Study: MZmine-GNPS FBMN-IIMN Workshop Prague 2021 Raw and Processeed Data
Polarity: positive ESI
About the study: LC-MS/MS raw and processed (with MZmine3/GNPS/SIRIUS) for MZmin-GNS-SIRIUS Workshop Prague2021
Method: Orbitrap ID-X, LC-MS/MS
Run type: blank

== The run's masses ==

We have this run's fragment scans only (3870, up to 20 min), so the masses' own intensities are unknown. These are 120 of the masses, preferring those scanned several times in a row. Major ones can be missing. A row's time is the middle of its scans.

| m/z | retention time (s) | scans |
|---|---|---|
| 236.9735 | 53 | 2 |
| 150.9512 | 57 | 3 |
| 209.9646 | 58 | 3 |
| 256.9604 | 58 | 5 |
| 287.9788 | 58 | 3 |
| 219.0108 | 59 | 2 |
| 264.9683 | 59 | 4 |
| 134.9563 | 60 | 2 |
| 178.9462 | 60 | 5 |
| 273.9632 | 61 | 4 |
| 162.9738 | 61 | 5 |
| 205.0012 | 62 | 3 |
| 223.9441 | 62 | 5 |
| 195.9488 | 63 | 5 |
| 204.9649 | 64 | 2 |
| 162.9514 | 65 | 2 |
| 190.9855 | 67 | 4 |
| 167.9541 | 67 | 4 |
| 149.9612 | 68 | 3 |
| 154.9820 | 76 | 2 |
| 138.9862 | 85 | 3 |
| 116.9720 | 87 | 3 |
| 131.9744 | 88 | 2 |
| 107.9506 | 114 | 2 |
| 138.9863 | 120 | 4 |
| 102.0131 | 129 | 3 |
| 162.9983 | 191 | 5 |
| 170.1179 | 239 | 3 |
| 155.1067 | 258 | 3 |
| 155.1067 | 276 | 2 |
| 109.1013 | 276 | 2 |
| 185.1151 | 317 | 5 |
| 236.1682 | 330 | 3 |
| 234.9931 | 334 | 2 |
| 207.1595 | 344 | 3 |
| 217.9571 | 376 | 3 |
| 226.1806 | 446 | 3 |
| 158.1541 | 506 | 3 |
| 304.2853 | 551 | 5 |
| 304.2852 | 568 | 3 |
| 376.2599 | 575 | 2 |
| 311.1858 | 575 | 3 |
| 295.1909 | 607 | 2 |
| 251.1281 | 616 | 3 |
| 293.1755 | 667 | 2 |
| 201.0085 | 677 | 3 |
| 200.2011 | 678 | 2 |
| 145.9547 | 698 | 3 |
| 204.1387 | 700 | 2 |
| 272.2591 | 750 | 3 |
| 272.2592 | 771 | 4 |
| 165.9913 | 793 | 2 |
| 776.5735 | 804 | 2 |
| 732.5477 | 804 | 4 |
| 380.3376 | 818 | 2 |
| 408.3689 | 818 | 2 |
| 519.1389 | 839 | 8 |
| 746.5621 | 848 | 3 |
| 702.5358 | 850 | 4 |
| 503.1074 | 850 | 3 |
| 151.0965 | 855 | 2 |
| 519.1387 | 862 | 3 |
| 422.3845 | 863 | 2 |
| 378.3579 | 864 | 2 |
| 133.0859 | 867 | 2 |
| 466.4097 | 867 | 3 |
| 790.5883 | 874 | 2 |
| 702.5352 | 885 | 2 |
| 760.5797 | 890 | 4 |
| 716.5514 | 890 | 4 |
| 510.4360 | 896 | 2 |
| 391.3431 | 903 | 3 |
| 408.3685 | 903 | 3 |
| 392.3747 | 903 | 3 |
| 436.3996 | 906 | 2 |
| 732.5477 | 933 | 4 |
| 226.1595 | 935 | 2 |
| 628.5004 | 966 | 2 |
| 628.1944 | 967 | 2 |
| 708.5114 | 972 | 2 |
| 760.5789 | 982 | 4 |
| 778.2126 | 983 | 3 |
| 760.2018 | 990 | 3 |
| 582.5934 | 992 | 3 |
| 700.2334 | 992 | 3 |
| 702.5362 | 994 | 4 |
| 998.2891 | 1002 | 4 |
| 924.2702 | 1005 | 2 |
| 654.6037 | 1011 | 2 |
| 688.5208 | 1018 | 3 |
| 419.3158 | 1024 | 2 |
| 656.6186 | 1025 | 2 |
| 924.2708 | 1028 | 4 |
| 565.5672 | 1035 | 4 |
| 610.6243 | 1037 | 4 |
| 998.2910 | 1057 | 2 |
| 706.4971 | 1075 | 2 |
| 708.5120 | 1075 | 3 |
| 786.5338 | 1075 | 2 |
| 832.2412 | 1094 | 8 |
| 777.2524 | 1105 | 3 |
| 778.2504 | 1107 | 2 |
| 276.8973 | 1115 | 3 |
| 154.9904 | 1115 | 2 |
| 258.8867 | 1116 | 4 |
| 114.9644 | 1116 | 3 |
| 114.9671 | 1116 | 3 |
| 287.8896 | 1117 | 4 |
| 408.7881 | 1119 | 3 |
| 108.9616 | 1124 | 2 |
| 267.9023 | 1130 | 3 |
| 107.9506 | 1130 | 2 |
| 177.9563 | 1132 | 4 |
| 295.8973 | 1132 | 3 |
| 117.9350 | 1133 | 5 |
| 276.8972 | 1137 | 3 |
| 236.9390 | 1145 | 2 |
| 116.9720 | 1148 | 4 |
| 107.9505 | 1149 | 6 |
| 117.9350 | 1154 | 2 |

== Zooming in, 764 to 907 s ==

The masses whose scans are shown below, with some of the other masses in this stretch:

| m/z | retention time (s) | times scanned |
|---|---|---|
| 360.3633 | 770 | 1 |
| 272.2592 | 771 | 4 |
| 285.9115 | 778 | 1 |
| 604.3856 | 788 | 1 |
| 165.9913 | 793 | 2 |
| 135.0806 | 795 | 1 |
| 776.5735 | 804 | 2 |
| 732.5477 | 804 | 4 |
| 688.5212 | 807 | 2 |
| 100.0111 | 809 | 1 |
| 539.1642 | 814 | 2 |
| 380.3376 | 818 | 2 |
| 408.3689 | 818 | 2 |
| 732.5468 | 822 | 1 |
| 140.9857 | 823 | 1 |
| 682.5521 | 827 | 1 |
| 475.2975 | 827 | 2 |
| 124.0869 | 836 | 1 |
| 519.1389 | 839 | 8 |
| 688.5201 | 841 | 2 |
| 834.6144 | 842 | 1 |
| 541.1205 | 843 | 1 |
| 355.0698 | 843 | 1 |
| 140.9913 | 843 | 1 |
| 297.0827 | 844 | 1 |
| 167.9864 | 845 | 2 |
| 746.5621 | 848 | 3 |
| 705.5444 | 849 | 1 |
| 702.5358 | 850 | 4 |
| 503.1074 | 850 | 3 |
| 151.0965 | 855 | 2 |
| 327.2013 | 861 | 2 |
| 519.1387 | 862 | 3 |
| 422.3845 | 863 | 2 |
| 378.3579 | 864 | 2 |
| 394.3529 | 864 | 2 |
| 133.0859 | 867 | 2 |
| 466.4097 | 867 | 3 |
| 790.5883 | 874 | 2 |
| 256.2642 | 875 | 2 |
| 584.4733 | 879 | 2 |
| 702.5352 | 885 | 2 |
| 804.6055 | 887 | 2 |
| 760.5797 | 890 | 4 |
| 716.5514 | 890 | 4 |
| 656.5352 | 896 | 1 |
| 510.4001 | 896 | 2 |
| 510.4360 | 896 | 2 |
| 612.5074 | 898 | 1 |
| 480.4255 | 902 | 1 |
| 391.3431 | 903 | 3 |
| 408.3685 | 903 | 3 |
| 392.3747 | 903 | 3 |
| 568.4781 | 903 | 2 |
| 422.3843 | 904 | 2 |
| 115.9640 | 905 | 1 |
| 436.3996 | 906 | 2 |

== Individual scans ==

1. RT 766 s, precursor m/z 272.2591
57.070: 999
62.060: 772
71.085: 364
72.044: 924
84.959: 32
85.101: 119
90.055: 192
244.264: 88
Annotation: [M+H]+ of NAE 14:0, C16H33NO2 (rule-based lipid annotation).
Peaks:
m/z 57.070 C4H9+
m/z 62.060 C2H8NO+
m/z 71.085 C5H11+
m/z 72.044 C3H6NO+
m/z 85.101 C6H13+ (C10H21NO2 lost)
m/z 90.055 C3H8NO2+ (C13H26 lost)
m/z 244.264 C15H34NO+ (CO lost)

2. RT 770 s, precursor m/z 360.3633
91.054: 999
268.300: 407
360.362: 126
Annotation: Ion formula C25H46N+; adduct and structure open. (p = 1.00). Likely class: Benzene and substituted derivatives.
Peaks:
m/z 91.054 C7H7+
m/z 268.300 C18H38N+ (C7H8 lost)
m/z 360.362 precursor

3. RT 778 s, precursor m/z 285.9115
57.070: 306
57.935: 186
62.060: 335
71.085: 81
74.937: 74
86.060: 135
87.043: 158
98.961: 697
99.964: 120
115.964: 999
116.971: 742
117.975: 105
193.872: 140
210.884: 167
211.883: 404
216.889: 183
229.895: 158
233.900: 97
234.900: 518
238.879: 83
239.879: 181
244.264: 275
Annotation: Reads as inorganic or metal-containing ion. (p = 0.80)

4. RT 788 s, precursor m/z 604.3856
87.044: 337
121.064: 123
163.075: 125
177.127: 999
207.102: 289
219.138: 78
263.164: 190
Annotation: [M+NH4]+ of C34H50O8, probably Cc1cc(CCC(=O)OCCOCCOCCOC(=O)CCc2cc(C)c(O)c(C(C)(C)C)c2)cc(C(C)(C)C)c1O. (p = 0.85). Likely class: Benzene and substituted derivatives.
Candidates for C34H50O8 [M+NH4]+, with the chance of each:
Cc1cc(CCC(=O)OCCOCCOCCOC(=O)CCc2cc(C)c(O)c(C(C)(C)C)c2)cc(C(C)(C)C)c1O (85%)
other (15%)
Peaks:
m/z 87.044 C4H7O2+
m/z 121.064 C8H9O+
m/z 163.075 C10H11O2+
m/z 177.127 C12H17O+ from *Cc1cc(C)c(O)c(C(C)(C)C)c1
m/z 207.102 C12H15O3+
m/z 219.138 C14H19O2+ from *C(=O)CCc1cc(C)c(O)c(C(C)(C)C)c1
m/z 263.164 C16H23O3+ from *CCOC(=O)CCc1cc(C)c(O)c(C(C)(C)C)c1

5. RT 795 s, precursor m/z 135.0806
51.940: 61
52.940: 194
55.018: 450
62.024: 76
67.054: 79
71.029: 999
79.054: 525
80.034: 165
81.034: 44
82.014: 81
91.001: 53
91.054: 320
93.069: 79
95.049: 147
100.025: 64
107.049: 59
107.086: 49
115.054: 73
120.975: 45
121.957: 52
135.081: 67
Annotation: Ion formula C9H11O+; adduct and structure open. (p = 1.00).
Peaks:
m/z 55.018 C3H3O+ (C6H8 lost)
m/z 67.054 C5H7+ (C4H4O lost)
m/z 79.054 C6H7+ (C3H4O lost)
m/z 81.034 C5H5O+ (C4H6 lost)
m/z 91.054 C7H7+ (C2H4O lost)
m/z 93.069 C7H9+ (C2H2O lost)
m/z 95.049 C6H7O+ (C3H4 lost)
m/z 107.049 C7H7O+ (C2H4 lost)
m/z 135.081 precursor

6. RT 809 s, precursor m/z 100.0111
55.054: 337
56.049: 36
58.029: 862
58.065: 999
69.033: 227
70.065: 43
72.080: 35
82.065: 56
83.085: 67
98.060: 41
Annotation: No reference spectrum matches. No formula scored well.

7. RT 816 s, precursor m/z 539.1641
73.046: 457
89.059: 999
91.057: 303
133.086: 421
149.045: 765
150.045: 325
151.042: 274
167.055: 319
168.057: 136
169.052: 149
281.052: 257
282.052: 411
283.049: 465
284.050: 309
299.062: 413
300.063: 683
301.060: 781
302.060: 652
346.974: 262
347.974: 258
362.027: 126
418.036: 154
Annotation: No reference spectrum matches. No formula scored well.

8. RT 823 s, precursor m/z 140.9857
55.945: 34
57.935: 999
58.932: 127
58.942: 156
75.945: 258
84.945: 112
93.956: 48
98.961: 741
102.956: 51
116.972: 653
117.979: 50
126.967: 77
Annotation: Reads as inorganic or metal-containing ion. (p = 0.65)

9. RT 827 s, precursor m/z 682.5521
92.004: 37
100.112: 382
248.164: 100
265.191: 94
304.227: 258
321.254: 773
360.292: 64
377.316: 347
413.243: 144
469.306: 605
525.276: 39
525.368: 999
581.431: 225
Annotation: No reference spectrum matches. Ranked ion formulas (unconfirmed): C40H77NO5P+ 0.10.

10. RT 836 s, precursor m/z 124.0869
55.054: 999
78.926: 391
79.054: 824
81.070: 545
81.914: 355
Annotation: Ion C6H10N3+, likely [M+H]+ of C6H9N3; structure open.

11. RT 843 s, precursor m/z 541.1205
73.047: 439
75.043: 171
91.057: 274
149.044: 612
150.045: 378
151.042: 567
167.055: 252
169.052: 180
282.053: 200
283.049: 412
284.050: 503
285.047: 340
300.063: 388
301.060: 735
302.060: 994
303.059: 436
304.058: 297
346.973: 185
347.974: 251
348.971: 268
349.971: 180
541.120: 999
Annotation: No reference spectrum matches. No formula scored well.

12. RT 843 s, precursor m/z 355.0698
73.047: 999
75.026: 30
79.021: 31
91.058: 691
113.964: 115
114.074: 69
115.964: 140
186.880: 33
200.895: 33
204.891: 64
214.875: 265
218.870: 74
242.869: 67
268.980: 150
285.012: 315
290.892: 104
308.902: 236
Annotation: Reads as siloxane background ion. (p = 0.95)

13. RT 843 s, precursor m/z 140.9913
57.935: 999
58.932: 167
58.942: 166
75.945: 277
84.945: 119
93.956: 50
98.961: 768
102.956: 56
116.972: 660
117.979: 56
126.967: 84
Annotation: Reads as inorganic or metal-containing ion. (p = 0.80)

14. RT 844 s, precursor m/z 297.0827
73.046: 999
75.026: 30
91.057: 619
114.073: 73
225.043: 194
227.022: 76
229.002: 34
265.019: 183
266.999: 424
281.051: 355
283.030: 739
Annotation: Likely iron adduct ion: FeC10H25O4S+. (p = 0.68)

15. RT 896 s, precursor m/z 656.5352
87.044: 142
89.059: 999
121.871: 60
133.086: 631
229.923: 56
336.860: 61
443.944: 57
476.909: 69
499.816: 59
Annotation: [M+NH4]+ of C34H70O10; a weak lead is CCCCCCCCCCCCCCCCOCCOCCOCCOCCOCCOCCOCCOCCOCCO or something close to it. (p = 0.52). Likely class: Organooxygen compounds.
Candidates for C34H70O10 [M+NH4]+, with the chance of each:
CCCCCCCCCCCCCCCCOCCOCCOCCOCCOCCOCCOCCOCCOCCO (35%)
CCCCCCCCCCCCCCOCC(C)OCC(C)OCCOCCOCCOCCOCCOCCOCCO (9%)
other (56%)
Peaks:
m/z 87.044 C4H7O2+

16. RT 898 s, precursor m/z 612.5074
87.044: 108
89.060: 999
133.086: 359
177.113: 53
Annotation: [M+NH4]+ of C32H66O9; a weak lead is CCCCCCCCCCCCCCCCOCCOCCOCCOCCOCCOCCOCCOCCO or something close to it. (p = 0.51). Likely class: Organooxygen compounds.
Peaks:
m/z 87.044 C4H7O2+

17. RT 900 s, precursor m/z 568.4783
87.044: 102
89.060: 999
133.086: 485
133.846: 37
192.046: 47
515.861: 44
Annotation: [M+NH4]+ of C30H62O8; a weak lead is CCCCCCCCCCCCCCCCOCCOCCOCCOCCOCCOCCOCCO or something close to it. (p = 0.51).
Peaks:
m/z 87.044 C4H7O2+

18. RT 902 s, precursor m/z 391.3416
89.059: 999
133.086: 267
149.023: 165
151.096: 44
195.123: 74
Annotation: [M+H]+ of C22H46O5; probably 2-[2-[2-(2-tetradecoxyethoxy)ethoxy]ethoxy]ethanol, CCCCCCCCCCCCCCOCCOCCOCCOCCO or a near isomer. (p = 0.71). Likely class: Organooxygen compounds.
Peaks:
m/z 151.096 C6H15O4+
m/z 195.123 C8H19O5+ (C14H28 lost)

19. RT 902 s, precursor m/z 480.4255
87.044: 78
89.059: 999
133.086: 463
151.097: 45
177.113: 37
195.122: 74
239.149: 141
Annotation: [M+NH4]+ of C26H54O6; a weak lead is 2-[2-[2-[2-(2-hexadecoxyethoxy)ethoxy]ethoxy]ethoxy]ethanol, CCCCCCCCCCCCCCCCOCCOCCOCCOCCOCCO or something close to it. (p = 0.54).
Peaks:
m/z 87.044 C4H7O2+
m/z 195.122 C8H19O5+
m/z 239.149 C10H23O6+

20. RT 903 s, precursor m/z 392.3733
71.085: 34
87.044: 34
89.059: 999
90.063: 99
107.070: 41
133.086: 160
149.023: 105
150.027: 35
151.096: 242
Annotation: [M+NH4]+ of C22H46O4; a weak lead is 2-[2-(2-hexadecoxyethoxy)ethoxy]ethanol, CCCCCCCCCCCCCCCCOCCOCCOCCO or something close to it. (p = 0.69).
Peaks:
m/z 107.070 C4H11O3+
m/z 151.096 C6H15O4+

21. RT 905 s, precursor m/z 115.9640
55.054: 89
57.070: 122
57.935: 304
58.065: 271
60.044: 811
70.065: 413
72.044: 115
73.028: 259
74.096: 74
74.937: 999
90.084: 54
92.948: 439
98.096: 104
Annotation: Likely nickel adduct ion: NiC2H4NO+. (p = 0.86)

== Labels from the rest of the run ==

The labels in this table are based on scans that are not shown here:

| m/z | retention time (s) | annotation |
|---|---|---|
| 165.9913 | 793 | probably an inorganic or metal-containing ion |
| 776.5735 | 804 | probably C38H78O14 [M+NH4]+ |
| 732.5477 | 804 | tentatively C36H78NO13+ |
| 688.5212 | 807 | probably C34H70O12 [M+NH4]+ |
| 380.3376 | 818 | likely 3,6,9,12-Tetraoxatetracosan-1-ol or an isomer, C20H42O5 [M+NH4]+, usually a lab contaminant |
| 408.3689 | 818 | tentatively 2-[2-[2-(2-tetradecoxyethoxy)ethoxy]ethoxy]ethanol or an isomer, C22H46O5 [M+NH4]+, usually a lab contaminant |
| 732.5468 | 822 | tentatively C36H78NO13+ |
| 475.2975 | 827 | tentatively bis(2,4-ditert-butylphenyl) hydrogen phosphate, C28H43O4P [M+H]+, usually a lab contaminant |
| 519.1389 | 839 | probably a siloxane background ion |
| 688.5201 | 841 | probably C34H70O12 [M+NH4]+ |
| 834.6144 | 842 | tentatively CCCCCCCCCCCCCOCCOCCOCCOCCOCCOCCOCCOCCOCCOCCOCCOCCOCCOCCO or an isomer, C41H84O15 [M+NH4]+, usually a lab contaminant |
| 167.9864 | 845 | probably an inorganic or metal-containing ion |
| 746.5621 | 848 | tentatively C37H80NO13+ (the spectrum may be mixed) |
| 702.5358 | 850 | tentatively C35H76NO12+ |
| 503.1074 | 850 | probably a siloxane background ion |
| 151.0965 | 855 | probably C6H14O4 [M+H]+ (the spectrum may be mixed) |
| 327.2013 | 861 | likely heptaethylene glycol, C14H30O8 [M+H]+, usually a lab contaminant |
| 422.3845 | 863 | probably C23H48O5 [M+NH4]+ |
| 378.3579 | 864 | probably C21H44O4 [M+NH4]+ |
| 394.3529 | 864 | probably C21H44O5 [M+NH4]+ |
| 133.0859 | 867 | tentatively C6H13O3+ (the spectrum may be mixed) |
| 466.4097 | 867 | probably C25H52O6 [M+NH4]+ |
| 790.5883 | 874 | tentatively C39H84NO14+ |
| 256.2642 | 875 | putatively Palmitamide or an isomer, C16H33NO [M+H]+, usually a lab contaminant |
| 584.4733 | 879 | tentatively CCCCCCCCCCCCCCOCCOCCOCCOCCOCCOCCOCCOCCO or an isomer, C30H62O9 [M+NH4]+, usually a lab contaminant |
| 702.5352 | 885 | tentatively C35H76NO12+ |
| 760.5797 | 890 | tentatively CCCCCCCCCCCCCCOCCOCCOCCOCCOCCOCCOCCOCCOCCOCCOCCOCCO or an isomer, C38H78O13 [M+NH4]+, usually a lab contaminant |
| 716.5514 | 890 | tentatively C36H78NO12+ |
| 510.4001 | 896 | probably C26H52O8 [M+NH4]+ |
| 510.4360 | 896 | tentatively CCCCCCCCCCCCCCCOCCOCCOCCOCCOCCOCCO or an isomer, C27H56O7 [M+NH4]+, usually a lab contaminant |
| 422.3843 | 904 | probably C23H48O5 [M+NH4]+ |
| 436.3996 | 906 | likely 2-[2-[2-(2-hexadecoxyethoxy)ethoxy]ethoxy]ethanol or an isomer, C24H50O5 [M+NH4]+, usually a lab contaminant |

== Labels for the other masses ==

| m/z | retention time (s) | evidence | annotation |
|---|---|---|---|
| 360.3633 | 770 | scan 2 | C25H46N+ |
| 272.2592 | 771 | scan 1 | NAE 14:0, C16H33NO2 [M+H]+ |
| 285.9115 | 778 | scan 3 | probably an inorganic or metal-containing ion |
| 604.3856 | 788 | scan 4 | likely Cc1cc(CCC(=O)OCCOCCOCCOC(=O)CCc2cc(C)c(O)c(C(C)(C)C)c2)cc(C(C)(C)C)c1O, C34H50O8 [M+NH4]+, usually a lab contaminant |
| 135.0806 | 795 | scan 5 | C9H11O+ |
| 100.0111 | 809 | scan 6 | no label |
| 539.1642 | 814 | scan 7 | no label |
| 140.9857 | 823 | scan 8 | probably an inorganic or metal-containing ion |
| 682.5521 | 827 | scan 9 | no label |
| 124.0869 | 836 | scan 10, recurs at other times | probably C6H9N3 [M+H]+ (perhaps background, or a peak's tail) |
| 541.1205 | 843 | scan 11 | no label |
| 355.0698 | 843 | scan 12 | probably a siloxane background ion |
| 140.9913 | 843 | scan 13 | probably an inorganic or metal-containing ion |
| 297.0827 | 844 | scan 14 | probably an iron adduct ion |
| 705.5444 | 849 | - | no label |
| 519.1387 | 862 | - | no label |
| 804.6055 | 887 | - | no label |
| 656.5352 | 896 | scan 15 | tentatively CCCCCCCCCCCCCCCCOCCOCCOCCOCCOCCOCCOCCOCCOCCO or an isomer, C34H70O10 [M+NH4]+, usually a lab contaminant |
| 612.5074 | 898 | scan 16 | tentatively CCCCCCCCCCCCCCCCOCCOCCOCCOCCOCCOCCOCCOCCO or an isomer, C32H66O9 [M+NH4]+, usually a lab contaminant |
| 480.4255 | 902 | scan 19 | tentatively 2-[2-[2-[2-(2-hexadecoxyethoxy)ethoxy]ethoxy]ethoxy]ethanol or an isomer, C26H54O6 [M+NH4]+, usually a lab contaminant |
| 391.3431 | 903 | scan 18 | likely 2-[2-[2-(2-tetradecoxyethoxy)ethoxy]ethoxy]ethanol or an isomer, C22H46O5 [M+H]+, usually a lab contaminant |
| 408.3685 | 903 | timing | probably [M+NH4]+ of the molecule that gives 391.3431 (C22H46O5), usually a lab contaminant |
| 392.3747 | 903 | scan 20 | tentatively 2-[2-(2-hexadecoxyethoxy)ethoxy]ethanol or an isomer, C22H46O4 [M+NH4]+, usually a lab contaminant |
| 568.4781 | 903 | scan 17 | tentatively CCCCCCCCCCCCCCCCOCCOCCOCCOCCOCCOCCOCCO or an isomer, C30H62O8 [M+NH4]+, usually a lab contaminant |
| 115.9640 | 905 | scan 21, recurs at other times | probably a nickel adduct ion (perhaps background, or a peak's tail) |

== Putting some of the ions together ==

- At 903 s, 2 masses probably come from one molecule, likely 2-[2-[2-(2-tetradecoxyethoxy)ethoxy]ethoxy]ethanol or an isomer (C22H46O5), usually a lab contaminant: 391.3431 [M+H]+ and 408.3685 [M+NH4]+.